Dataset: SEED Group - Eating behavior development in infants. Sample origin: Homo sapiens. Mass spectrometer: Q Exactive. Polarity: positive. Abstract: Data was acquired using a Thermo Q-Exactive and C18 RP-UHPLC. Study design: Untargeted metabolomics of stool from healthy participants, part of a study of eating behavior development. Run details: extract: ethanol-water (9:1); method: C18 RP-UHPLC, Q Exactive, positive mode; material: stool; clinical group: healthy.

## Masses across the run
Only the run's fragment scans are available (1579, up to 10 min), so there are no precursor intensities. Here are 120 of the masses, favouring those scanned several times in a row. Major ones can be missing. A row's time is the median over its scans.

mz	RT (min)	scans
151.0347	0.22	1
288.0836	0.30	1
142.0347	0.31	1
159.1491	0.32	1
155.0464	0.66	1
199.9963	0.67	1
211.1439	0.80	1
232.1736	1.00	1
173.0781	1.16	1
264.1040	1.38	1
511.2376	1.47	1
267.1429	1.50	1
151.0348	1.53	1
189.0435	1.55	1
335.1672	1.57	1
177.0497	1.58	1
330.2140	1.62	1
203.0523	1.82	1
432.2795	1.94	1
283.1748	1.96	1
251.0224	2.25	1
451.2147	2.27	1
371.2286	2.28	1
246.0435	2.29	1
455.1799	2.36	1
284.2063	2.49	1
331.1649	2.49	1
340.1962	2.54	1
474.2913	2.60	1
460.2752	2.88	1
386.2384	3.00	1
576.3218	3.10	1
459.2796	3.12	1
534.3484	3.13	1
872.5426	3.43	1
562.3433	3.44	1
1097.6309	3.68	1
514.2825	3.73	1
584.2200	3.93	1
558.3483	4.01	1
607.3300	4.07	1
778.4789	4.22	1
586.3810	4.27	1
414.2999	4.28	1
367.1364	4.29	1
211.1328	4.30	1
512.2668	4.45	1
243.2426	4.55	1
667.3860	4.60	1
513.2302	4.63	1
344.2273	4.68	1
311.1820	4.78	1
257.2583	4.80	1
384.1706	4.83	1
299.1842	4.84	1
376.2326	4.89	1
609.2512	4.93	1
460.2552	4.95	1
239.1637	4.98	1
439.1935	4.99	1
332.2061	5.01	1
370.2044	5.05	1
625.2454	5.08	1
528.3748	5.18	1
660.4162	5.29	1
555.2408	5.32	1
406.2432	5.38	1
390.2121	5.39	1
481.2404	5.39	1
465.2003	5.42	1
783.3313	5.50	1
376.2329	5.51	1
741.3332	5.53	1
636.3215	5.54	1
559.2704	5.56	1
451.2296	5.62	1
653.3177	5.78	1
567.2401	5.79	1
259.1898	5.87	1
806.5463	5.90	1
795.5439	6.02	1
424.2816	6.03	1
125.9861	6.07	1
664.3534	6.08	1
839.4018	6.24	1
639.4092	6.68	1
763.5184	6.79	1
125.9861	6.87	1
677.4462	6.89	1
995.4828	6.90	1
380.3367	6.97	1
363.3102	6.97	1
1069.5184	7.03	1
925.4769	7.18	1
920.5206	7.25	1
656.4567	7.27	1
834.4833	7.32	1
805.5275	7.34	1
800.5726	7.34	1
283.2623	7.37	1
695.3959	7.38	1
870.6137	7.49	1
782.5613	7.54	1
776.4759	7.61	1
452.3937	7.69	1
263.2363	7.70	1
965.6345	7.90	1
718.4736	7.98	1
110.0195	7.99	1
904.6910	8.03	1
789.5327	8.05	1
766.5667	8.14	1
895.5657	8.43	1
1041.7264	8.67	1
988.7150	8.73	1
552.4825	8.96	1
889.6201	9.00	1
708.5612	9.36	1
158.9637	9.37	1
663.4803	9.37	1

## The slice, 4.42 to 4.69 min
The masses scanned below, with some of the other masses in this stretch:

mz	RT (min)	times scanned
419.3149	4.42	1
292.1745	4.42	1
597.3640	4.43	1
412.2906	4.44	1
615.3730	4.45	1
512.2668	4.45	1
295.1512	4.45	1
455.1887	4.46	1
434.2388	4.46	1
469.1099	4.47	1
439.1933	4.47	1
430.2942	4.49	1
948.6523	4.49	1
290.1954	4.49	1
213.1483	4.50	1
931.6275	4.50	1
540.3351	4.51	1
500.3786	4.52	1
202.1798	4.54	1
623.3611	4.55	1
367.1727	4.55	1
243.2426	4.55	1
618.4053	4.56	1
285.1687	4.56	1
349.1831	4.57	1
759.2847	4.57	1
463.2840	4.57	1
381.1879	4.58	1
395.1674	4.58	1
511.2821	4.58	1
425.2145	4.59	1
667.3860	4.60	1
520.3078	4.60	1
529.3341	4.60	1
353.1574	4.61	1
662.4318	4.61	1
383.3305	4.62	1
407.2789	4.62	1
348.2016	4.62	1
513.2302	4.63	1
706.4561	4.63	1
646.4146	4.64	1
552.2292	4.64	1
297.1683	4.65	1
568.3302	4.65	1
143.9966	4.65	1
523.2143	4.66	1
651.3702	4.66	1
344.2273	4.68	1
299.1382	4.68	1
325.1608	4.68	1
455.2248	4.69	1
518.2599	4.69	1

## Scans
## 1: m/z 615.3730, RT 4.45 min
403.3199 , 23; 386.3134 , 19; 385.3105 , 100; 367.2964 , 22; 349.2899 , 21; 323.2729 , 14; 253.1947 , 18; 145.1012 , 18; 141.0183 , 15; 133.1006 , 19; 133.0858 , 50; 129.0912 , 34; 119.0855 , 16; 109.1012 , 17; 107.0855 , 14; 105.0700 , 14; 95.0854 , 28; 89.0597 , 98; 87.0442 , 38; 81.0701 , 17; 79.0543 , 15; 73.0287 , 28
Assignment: By mass alone: 145.1012 C11H13+, 141.0183 C6H5O4+, 129.0912 C7H13O2+, 119.0855 C9H11+, 109.1012 C8H13+, 107.0855 C8H11+, 105.0700 C8H9+, 95.0854 C7H11+, 89.0597 C4H9O2+, 87.0442 C4H7O2+, 81.0701 C6H9+, 79.0543 C6H7+, 73.0287 C3H5O2+.

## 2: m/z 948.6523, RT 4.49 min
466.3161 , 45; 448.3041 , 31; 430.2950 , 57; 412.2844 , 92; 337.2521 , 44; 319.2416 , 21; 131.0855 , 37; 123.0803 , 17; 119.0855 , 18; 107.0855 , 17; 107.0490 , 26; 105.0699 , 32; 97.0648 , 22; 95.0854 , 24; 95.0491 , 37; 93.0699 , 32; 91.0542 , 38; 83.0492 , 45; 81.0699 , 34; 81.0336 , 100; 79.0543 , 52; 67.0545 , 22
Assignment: [2M+NH4]+ of C26H43NO6; best candidate, uncertain: glycocholic acid, CC(CCC(=O)NCC(=O)O)C1CCC2C3C(O)CC4CC(O)CCC4(C)C3CC(O)C12C. This ion alone may not settle the call.
Assigned peaks:
  466.3161 C26H44NO6+
  448.3041 C26H42NO5+
  430.2950 C26H40NO4+
  412.2844 C26H38NO3+
  337.2521 C24H33O+
  319.2416 C24H31+
  131.0855 C10H11+
  123.0803 C8H11O+
  119.0855 C9H11+
  107.0855 C8H11+
  107.0490 C7H7O+
  105.0699 C8H9+
  97.0648 C6H9O+
  95.0854 C7H11+
  95.0491 C6H7O+
  93.0699 C7H9+
  91.0542 C7H7+
  83.0492 C5H7O+
  81.0699 C6H9+
  81.0336 C5H5O+
  79.0543 C6H7+
  67.0545 C5H7+

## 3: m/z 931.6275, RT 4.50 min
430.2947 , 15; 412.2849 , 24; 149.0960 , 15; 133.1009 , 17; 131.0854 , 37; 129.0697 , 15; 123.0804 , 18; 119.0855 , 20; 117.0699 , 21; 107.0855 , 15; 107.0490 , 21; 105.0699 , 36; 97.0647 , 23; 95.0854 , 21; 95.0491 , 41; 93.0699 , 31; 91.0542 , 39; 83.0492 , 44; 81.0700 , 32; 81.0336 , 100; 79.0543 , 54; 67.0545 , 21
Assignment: Elutes with scan 2, and the two masses fit one molecule, C26H43NO6, as [2M+NH4]+ there and [2M+H]+ here. So this ion is probably C52H87N2O12+.
Assigned peaks:
  430.2947 C26H40NO4+
  412.2849 C26H38NO3+
  149.0960 C10H13O+
  131.0854 C10H11+
  129.0697 C10H9+
  123.0804 C8H11O+
  119.0855 C9H11+
  117.0699 C9H9+
  107.0855 C8H11+
  107.0490 C7H7O+
  105.0699 C8H9+
  97.0647 C6H9O+
  95.0854 C7H11+
  95.0491 C6H7O+
  93.0699 C7H9+
  91.0542 C7H7+
  83.0492 C5H7O+
  81.0700 C6H9+
  81.0336 C5H5O+
  79.0543 C6H7+
  67.0545 C5H7+
Chance of each structure for C26H43NO6 [2M+H]+:
  glycocholic acid, CC(CCC(=O)NCC(=O)O)C1CCC2C3C(O)CC4CC(O)CCC4(C)C3CC(O)C12C, p=8%
  glycohyocholic acid, CC(CCC(=O)NCC(=O)O)C1CCC2C3C(O)C(O)C4CC(O)CCC4(C)C3CCC12C, p=5%
  other, p=87%

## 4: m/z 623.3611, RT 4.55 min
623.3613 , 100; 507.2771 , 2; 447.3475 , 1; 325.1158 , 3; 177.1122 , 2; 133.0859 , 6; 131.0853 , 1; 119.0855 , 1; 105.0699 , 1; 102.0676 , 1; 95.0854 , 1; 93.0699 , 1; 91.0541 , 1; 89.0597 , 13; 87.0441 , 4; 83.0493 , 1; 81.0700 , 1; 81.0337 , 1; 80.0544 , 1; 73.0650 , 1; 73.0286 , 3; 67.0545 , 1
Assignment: [M+Na]+ of C28H56O13; best candidate, uncertain: CCCCCC(=O)OCCOCCOCCOCCOCCOCCOCCOCCOCCOCCOCCO. This ion alone may not settle the call.
Assigned peaks:
  623.3613 C28H56NaO13+ precursor
  507.2771 C22H44NaO11+
  177.1122 C8H17O4+
  131.0853 C10H11+
  119.0855 C9H11+
  105.0699 C8H9+
  95.0854 C7H11+
  93.0699 C7H9+
  91.0541 C7H7+
  89.0597 C4H9O2+
  87.0441 C4H7O2+
  83.0493 C5H7O+
  81.0700 C6H9+
  81.0337 C5H5O+
  73.0650 C4H9O+
  73.0286 C3H5O2+
  67.0545 C5H7+

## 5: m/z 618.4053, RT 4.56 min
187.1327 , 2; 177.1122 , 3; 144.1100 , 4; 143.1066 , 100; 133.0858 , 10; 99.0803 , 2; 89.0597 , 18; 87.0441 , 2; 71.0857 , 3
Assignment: Appears at about the same time as scan 4, and the two masses fit one molecule, C28H56O13, as [M+Na]+ there and [M+NH4]+ here. [M+NH4]+ of C28H56O13, probably CCCCCC(=O)OCCOCCOCCOCCOCCOCCOCCOCCOCCOCCOCCO.
Assigned peaks:
  143.1066 C8H15O2+ from *CCOC(=O)CCCCC
  89.0597 C4H9O2+ from *CCOCCO
Chance of each structure for C28H56O13 [M+NH4]+:
  CCCCCC(=O)OCCOCCOCCOCCOCCOCCOCCOCCOCCOCCOCCO, p=72%
  CCC(C)(C)C(=O)OCCOCCOCCOCCOCCOCCOCCOCCOCCOCCOCCO, p=3%
  other, p=25%

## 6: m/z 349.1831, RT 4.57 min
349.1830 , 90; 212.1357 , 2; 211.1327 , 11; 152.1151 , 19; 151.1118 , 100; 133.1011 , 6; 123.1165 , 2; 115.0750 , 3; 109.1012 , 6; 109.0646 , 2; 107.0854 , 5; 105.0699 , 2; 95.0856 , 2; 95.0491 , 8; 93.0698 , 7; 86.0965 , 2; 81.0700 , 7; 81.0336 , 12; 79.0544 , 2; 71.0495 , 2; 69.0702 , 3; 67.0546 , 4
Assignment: [M+Na]+ of C14H30O8, probably heptaethylene glycol, OCCOCCOCCOCCOCCOCCOCCO. This ion alone may not settle the call.
Assigned peaks:
  349.1830 C14H30NaO8+ precursor
  211.1327 C12H19O3+
  151.1118 C10H15O+
  109.1012 C8H13+
  107.0854 C8H11+
  95.0491 C6H7O+
  93.0698 C7H9+
  81.0700 C6H9+
  81.0336 C5H5O+
  67.0546 C5H7+

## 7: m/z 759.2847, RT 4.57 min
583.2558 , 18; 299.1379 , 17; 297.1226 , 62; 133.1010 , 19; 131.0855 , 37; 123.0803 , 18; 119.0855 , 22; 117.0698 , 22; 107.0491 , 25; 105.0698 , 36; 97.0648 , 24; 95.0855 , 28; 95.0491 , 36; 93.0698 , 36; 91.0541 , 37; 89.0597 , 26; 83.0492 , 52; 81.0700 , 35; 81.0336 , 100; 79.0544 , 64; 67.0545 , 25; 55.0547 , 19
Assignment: Tentative composition C39H43N4O12+.
Assigned peaks:
  583.2558 C33H35N4O6+
  299.1379 C17H19N2O3+
  297.1226 C17H17N2O3+
  131.0855 C10H11+
  123.0803 C8H11O+
  119.0855 C9H11+
  117.0698 C9H9+
  107.0491 C7H7O+
  105.0698 C8H9+
  97.0648 C6H9O+
  95.0855 C7H11+
  95.0491 C6H7O+
  93.0698 C7H9+
  91.0541 C7H7+
  89.0597 C4H9O2+
  83.0492 C5H7O+
  81.0700 C6H9+
  81.0336 C5H5O+
  79.0544 C6H7+
  67.0545 C5H7+
  55.0547 C4H7+

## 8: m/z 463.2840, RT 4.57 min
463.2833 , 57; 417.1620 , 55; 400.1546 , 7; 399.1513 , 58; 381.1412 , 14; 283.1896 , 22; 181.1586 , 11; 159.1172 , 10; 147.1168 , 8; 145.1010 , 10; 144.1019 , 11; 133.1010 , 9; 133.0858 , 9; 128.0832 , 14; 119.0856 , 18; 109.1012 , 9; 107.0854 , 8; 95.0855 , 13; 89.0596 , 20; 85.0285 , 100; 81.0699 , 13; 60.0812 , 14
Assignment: By mass alone: 159.1172 C12H15+, 147.1168 C11H15+, 145.1010 C11H13+, 144.1019 C7H14NO2+, 119.0856 C9H11+, 109.1012 C8H13+, 107.0854 C8H11+, 95.0855 C7H11+, 89.0596 C4H9O2+, 85.0285 C4H5O2+, 81.0699 C6H9+, 60.0812 C3H10N+.

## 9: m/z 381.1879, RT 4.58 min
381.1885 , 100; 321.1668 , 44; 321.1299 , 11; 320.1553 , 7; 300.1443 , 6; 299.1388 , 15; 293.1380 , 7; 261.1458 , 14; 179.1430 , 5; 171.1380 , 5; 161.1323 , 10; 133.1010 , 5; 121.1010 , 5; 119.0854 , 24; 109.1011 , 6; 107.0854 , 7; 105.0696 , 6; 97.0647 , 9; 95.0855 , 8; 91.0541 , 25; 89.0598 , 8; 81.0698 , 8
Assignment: Mass differences fit C2H4O2 to 321.1668. By mass alone: 171.1380 C10H19O2+, 161.1323 C12H17+, 119.0854 C9H11+, 109.1011 C8H13+, 107.0854 C8H11+, 105.0696 C8H9+, 97.0647 C6H9O+, 95.0855 C7H11+, 91.0541 C7H7+, 89.0598 C4H9O2+, 81.0698 C6H9+.

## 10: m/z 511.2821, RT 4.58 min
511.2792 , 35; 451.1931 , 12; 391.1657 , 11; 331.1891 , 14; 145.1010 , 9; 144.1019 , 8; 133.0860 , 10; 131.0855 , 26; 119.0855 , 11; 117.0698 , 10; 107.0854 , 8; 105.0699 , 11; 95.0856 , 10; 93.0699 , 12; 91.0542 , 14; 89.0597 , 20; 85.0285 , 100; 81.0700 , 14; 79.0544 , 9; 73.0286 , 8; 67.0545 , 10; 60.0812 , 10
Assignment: Tentative composition C29H44KO5+. This ion alone may not settle the call.
Assigned peaks:
  511.2792 C29H44KO5+ precursor
  145.1010 C11H13+
  131.0855 C10H11+
  119.0855 C9H11+
  117.0698 C9H9+
  107.0854 C8H11+
  105.0699 C8H9+
  95.0856 C7H11+
  93.0699 C7H9+
  91.0542 C7H7+
  85.0285 C4H5O2+
  81.0700 C6H9+
  79.0544 C6H7+
  73.0286 C3H5O2+
  67.0545 C5H7+

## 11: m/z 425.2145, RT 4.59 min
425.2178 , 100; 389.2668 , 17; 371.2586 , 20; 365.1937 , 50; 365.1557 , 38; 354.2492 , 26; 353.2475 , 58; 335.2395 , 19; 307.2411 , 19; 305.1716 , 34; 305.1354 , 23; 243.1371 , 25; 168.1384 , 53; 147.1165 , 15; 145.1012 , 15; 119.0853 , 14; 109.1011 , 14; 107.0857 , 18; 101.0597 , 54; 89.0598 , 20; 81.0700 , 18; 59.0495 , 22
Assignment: Mass differences fit C2H4O2 to 365.1937. By mass alone: 168.1384 C10H18NO+, 147.1165 C11H15+, 145.1012 C11H13+, 119.0853 C9H11+, 109.1011 C8H13+, 107.0857 C8H11+, 101.0597 C5H9O2+, 89.0598 C4H9O2+, 81.0700 C6H9+, 59.0495 C3H7O+.

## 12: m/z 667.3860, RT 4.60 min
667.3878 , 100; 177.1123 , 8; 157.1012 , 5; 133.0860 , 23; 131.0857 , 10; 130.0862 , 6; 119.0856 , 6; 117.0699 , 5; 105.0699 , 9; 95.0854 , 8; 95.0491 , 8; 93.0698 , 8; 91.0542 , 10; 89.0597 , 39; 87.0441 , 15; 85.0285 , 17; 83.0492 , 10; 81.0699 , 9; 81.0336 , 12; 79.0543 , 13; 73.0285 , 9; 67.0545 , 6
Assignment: [M+Na]+ of C30H60O14; best candidate, uncertain: CCCCCC(=O)OCCOCCOCCOCCOCCOCCOCCOCCOCCOCCOCCOCCO. This ion alone may not settle the call.
Assigned peaks:
  667.3878 C30H60NaO14+ precursor
  177.1123 C8H17O4+
  157.1012 C12H13+
  131.0857 C10H11+
  119.0856 C9H11+
  117.0699 C9H9+
  105.0699 C8H9+
  95.0854 C7H11+
  95.0491 C6H7O+
  93.0698 C7H9+
  91.0542 C7H7+
  89.0597 C4H9O2+
  87.0441 C4H7O2+
  85.0285 C4H5O2+
  83.0492 C5H7O+
  81.0699 C6H9+
  81.0336 C5H5O+
  79.0543 C6H7+
  73.0285 C3H5O2+
  67.0545 C5H7+

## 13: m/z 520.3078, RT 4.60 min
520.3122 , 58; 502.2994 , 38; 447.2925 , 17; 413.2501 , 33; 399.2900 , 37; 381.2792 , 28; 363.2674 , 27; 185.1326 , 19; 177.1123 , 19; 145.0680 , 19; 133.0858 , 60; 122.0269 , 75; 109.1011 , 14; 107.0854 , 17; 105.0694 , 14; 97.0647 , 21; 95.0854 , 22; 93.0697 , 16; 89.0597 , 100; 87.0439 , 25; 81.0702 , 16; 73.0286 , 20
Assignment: By mass alone: 109.1011 C8H13+, 107.0854 C8H11+, 105.0694 C8H9+, 97.0647 C6H9O+, 95.0854 C7H11+, 93.0697 C7H9+, 89.0597 C4H9O2+, 87.0439 C4H7O2+, 81.0702 C6H9+, 73.0286 C3H5O2+.

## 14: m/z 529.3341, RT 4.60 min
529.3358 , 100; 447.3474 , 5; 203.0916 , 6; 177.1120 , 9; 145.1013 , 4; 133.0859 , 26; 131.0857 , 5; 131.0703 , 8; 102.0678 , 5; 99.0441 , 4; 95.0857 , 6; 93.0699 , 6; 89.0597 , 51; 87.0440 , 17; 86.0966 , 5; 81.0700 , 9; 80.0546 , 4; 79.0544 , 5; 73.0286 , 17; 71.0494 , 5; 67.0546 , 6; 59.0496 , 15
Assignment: By mass alone: 145.1013 C11H13+, 131.0857 C10H11+, 131.0703 C6H11O3+, 99.0441 C5H7O2+, 95.0857 C7H11+, 93.0699 C7H9+, 89.0597 C4H9O2+, 87.0440 C4H7O2+, 86.0966 C5H12N+, 81.0700 C6H9+, 79.0544 C6H7+, 73.0286 C3H5O2+, 71.0494 C4H7O+, 67.0546 C5H7+, 59.0496 C3H7O+. Ranked ion formulas (unconfirmed): C26H50NaO9+, score 0.20.

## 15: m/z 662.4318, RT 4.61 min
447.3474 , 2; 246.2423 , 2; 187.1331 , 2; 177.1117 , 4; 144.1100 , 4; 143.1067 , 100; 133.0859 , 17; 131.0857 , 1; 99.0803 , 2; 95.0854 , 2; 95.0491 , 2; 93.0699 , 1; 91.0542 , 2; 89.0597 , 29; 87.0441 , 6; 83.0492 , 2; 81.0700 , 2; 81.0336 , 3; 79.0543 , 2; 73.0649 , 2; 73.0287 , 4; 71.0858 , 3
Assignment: Comes out with scan 12, and the two masses fit one molecule, C30H60O14, as [M+Na]+ there and [M+NH4]+ here. [M+NH4]+ of C30H60O14, probably CCCCCC(=O)OCCOCCOCCOCCOCCOCCOCCOCCOCCOCCOCCOCCO. Class: Fatty Acyls.
Assigned peaks:
  177.1117 C8H17O4+ from *CCOCCOCCOCCO
  143.1067 C8H15O2+ from *CCOC(=O)CCCCC
  89.0597 C4H9O2+ from *CCOCCO
  87.0441 C4H7O2+
Chance of each structure for C30H60O14 [M+NH4]+:
  CCCCCC(=O)OCCOCCOCCOCCOCCOCCOCCOCCOCCOCCOCCOCCO, p=73%
  other, p=27%

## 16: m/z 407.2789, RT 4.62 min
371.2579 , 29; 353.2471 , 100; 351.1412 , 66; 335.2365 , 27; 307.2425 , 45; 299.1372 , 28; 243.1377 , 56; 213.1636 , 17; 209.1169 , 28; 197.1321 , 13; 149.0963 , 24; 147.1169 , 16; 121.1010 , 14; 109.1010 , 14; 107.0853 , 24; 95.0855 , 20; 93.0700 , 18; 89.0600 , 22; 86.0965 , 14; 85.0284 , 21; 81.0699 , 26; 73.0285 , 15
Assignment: Mass differences fit 2 H2O to 371.2579, 3 H2O to 353.2471. By mass alone: 149.0963 C10H13O+, 147.1169 C11H15+, 109.1010 C8H13+, 107.0853 C8H11+, 95.0855 C7H11+, 93.0700 C7H9+, 89.0600 C4H9O2+, 86.0965 C5H12N+, 85.0284 C4H5O2+, 81.0699 C6H9+, 73.0285 C3H5O2+.

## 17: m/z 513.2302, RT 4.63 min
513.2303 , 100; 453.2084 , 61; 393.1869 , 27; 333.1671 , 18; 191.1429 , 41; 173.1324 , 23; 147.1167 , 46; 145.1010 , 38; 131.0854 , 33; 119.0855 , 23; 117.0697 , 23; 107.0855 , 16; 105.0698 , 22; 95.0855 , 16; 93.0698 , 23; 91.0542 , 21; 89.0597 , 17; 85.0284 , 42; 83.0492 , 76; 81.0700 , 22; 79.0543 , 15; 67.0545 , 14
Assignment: Ion C23H38NaO11+, likely [M+Na]+ of C23H38O11; structure open. This ion alone may not settle the call.
Assigned peaks:
  513.2303 C23H38NaO11+ precursor
  453.2084 C21H34NaO9+ loss of C2H4O2
  393.1869 C19H30NaO7+
  333.1671 C17H26NaO5+
  191.1429 C13H19O+
  173.1324 C13H17+
  147.1167 C11H15+
  145.1010 C11H13+
  131.0854 C10H11+
  119.0855 C9H11+
  117.0697 C9H9+
  107.0855 C8H11+
  105.0698 C8H9+
  95.0855 C7H11+
  93.0698 C7H9+
  91.0542 C7H7+
  89.0597 C4H9O2+
  85.0284 C4H5O2+
  83.0492 C5H7O+
  81.0700 C6H9+
  79.0543 C6H7+
  67.0545 C5H7+

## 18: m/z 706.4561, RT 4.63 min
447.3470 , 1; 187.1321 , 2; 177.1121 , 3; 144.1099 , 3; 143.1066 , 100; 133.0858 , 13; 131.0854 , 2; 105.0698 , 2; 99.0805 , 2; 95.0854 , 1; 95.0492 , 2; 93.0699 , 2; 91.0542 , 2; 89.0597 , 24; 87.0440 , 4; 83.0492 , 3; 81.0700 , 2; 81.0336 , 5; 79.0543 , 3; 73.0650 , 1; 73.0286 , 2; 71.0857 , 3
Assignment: Ion C32H68NO15+, likely [M+NH4]+ of C32H64O15; structure open.
Assigned peaks:
  143.1066 C8H15O2+
  89.0597 C4H9O2+
  87.0440 C4H7O2+
  81.0336 C5H5O+
Chance of each structure for C32H64O15 [M+NH4]+:
  CCCCCC(=O)OCCOCCOCCOCCOCCOCCOCCOCCOCCOCCOCCOCCOCCO (in silico), p=12%
  other, p=88%

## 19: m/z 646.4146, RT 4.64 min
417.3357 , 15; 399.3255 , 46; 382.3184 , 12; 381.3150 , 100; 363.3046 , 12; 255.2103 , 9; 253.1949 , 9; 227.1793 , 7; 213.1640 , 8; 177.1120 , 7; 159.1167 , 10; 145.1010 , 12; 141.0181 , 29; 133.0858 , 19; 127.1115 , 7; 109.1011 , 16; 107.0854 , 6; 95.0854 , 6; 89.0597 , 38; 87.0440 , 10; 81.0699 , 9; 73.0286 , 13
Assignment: Ion C33H60NO11+, likely [M+NH4]+ of C33H56O11; structure open.

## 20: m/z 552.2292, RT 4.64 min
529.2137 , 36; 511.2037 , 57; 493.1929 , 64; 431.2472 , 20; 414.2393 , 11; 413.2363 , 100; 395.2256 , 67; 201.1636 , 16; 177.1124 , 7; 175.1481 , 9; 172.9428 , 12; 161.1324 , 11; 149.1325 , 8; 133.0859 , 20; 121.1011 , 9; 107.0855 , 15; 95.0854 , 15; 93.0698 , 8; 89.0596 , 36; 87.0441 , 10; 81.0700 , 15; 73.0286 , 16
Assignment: By mass alone: 161.1324 C12H17+, 149.1325 C11H17+, 107.0855 C8H11+, 95.0854 C7H11+, 93.0698 C7H9+, 89.0596 C4H9O2+, 87.0441 C4H7O2+, 81.0700 C6H9+, 73.0286 C3H5O2+.

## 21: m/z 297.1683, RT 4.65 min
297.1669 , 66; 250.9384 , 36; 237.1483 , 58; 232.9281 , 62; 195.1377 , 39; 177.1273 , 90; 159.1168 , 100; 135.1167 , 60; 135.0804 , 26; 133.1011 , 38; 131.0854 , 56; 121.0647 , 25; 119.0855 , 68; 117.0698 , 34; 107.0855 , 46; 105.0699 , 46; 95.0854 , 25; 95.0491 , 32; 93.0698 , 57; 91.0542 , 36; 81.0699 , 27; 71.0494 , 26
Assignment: Mass differences fit C2H4O2 to 237.1483, C6H10O5 to 135.1167. By mass alone: 159.1168 C12H15+, 135.1167 C10H15+, 135.0804 C9H11O+, 131.0854 C10H11+, 121.0647 C8H9O+, 119.0855 C9H11+, 117.0698 C9H9+, 107.0855 C8H11+, 105.0699 C8H9+, 95.0854 C7H11+, 95.0491 C6H7O+, 93.0698 C7H9+, 91.0542 C7H7+, 81.0699 C6H9+, 71.0494 C4H7O+. Ranked ion formulas (unconfirmed): C16H25O5+, score 0.22. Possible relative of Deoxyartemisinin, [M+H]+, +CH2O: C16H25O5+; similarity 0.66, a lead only.

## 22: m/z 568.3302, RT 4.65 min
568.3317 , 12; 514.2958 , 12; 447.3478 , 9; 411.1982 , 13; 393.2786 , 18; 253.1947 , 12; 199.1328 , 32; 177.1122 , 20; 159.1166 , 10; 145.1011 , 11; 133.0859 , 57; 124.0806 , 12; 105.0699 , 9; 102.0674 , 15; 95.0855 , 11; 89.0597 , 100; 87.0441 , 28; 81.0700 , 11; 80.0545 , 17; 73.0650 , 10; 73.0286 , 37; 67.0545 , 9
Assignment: By mass alone: 159.1166 C12H15+, 145.1011 C11H13+, 105.0699 C8H9+, 95.0855 C7H11+, 89.0597 C4H9O2+, 87.0441 C4H7O2+, 81.0700 C6H9+, 73.0650 C4H9O+, 73.0286 C3H5O2+, 67.0545 C5H7+. Ranked ion formulas (unconfirmed): C30H50NO7S+, score 0.40.

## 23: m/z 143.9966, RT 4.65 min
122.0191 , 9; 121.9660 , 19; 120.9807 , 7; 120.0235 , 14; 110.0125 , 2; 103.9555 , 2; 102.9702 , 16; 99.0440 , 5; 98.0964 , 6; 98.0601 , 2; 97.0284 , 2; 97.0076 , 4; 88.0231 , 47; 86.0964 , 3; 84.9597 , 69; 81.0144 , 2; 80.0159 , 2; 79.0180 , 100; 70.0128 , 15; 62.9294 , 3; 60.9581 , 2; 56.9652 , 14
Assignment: By mass alone: 79.0180 C5H3O+.

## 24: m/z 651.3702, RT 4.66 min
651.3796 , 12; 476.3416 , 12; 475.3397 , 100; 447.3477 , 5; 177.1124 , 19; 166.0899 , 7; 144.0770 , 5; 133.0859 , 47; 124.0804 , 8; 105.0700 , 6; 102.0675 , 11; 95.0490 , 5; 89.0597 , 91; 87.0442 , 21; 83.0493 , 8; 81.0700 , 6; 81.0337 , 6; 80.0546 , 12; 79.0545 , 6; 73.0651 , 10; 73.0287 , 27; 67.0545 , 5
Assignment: Elutes with scan 19, and the two masses fit one molecule, C33H56O11, as [M+NH4]+ there and [M+Na]+ here. So this ion is probably C33H56NaO11+.
Assigned peaks:
  475.3397 C27H48NaO5+
  447.3477 C28H47O4+
  177.1124 C8H17O4+
  105.0700 C8H9+
  95.0490 C6H7O+
  89.0597 C4H9O2+
  87.0442 C4H7O2+
  83.0493 C5H7O+
  81.0700 C6H9+
  81.0337 C5H5O+
  79.0545 C6H7+
  73.0651 C4H9O+
  73.0287 C3H5O2+
  67.0545 C5H7+

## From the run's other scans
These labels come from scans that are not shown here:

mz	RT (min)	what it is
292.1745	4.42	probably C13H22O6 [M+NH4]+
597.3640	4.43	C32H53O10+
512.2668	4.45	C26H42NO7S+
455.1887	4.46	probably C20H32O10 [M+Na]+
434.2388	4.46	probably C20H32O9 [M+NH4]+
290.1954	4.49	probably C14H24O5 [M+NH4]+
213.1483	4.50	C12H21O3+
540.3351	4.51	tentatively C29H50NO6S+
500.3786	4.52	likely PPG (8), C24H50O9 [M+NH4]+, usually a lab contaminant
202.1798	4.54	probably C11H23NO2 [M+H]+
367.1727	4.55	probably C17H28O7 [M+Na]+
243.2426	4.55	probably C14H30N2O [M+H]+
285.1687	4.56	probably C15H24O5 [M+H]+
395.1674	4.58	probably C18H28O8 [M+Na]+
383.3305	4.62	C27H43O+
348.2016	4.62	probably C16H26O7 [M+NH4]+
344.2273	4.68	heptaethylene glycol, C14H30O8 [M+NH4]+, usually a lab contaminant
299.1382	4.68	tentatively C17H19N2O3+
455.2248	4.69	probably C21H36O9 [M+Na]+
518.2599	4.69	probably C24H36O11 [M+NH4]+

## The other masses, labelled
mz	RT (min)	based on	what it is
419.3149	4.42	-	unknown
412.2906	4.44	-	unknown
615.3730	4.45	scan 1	unknown
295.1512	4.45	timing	probably [M+Na]+ of the molecule that gives 290.1954 (C14H24O5)
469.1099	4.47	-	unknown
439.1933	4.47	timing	probably [M+Na]+ of the molecule that gives 434.2388 (C20H32O9)
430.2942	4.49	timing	probably [M+H-2H2O]+ of the molecule that gives 948.6523 (tentatively glycocholic acid)
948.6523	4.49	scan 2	tentatively glycocholic acid, C26H43NO6 [2M+NH4]+
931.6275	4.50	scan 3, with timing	probably [2M+H]+ of the molecule that gives 948.6523 (tentatively glycocholic acid)
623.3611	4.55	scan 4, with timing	probably [M+Na]+ of the molecule that gives 618.4053 (likely CCCCCC(=O)OCCOCCOCCOCCOCCOCCOCCOCCOCCOCCOCCO), usually a lab contaminant
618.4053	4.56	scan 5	likely CCCCCC(=O)OCCOCCOCCOCCOCCOCCOCCOCCOCCOCCOCCO, C28H56O13 [M+NH4]+, usually a lab contaminant
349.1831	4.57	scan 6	likely heptaethylene glycol, C14H30O8 [M+Na]+, usually a lab contaminant
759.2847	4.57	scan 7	tentatively C39H43N4O12+
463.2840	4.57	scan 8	unknown
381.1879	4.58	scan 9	unknown
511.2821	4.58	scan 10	tentatively C29H44KO5+
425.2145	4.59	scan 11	unknown
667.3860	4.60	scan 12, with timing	probably [M+Na]+ of the molecule that gives 662.4318 (C30H60O14), usually a lab contaminant
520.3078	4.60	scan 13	unknown
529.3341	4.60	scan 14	unknown
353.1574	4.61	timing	probably [M+Na]+ of the molecule that gives 348.2016 (C16H26O7)
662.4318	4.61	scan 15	likely CCCCCC(=O)OCCOCCOCCOCCOCCOCCOCCOCCOCCOCCOCCOCCO, C30H60O14 [M+NH4]+, usually a lab contaminant
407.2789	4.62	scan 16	unknown
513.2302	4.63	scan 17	probably C23H38O11 [M+Na]+
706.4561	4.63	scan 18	probably C32H64O15 [M+NH4]+
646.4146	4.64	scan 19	probably C33H56O11 [M+NH4]+
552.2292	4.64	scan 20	unknown
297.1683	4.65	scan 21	unknown
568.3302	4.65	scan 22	unknown
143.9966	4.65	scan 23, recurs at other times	unknown (perhaps background, or a peak's tail)
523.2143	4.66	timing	probably [M+Na]+ of the molecule that gives 518.2599 (C24H36O11)
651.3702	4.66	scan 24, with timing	probably [M+Na]+ of the molecule that gives 646.4146 (C33H56O11)
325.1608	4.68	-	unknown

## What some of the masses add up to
- At 4.46 min, 2 masses probably come from one molecule, C20H32O9: 434.2388 [M+NH4]+ and 439.1933 [M+Na]+.
- At 4.49 min, 3 masses probably come from one molecule, tentatively glycocholic acid (C26H43NO6): 948.6523 [2M+NH4]+, 430.2942 [M+H-2H2O]+ and 931.6275 [2M+H]+.
- At 4.49 min, 2 masses probably come from one molecule, C14H24O5: 290.1954 [M+NH4]+ and 295.1512 [M+Na]+.
- At 4.56 min, 2 masses probably come from one molecule, likely CCCCCC(=O)OCCOCCOCCOCCOCCOCCOCCOCCOCCOCCOCCO (C28H56O13), usually a lab contaminant: 618.4053 [M+NH4]+ and 623.3611 [M+Na]+.
- At 4.61 min, 2 masses probably come from one molecule, likely CCCCCC(=O)OCCOCCOCCOCCOCCOCCOCCOCCOCCOCCOCCOCCO (C30H60O14), usually a lab contaminant: 662.4318 [M+NH4]+ and 667.3860 [M+Na]+.
- At 4.62 min, 2 masses probably come from one molecule, C16H26O7: 348.2016 [M+NH4]+ and 353.1574 [M+Na]+.
- At 4.64 min, 2 masses probably come from one molecule, C33H56O11: 646.4146 [M+NH4]+ and 651.3702 [M+Na]+.
- At 4.69 min, 2 masses probably come from one molecule, C24H36O11: 518.2599 [M+NH4]+ and 523.2143 [M+Na]+.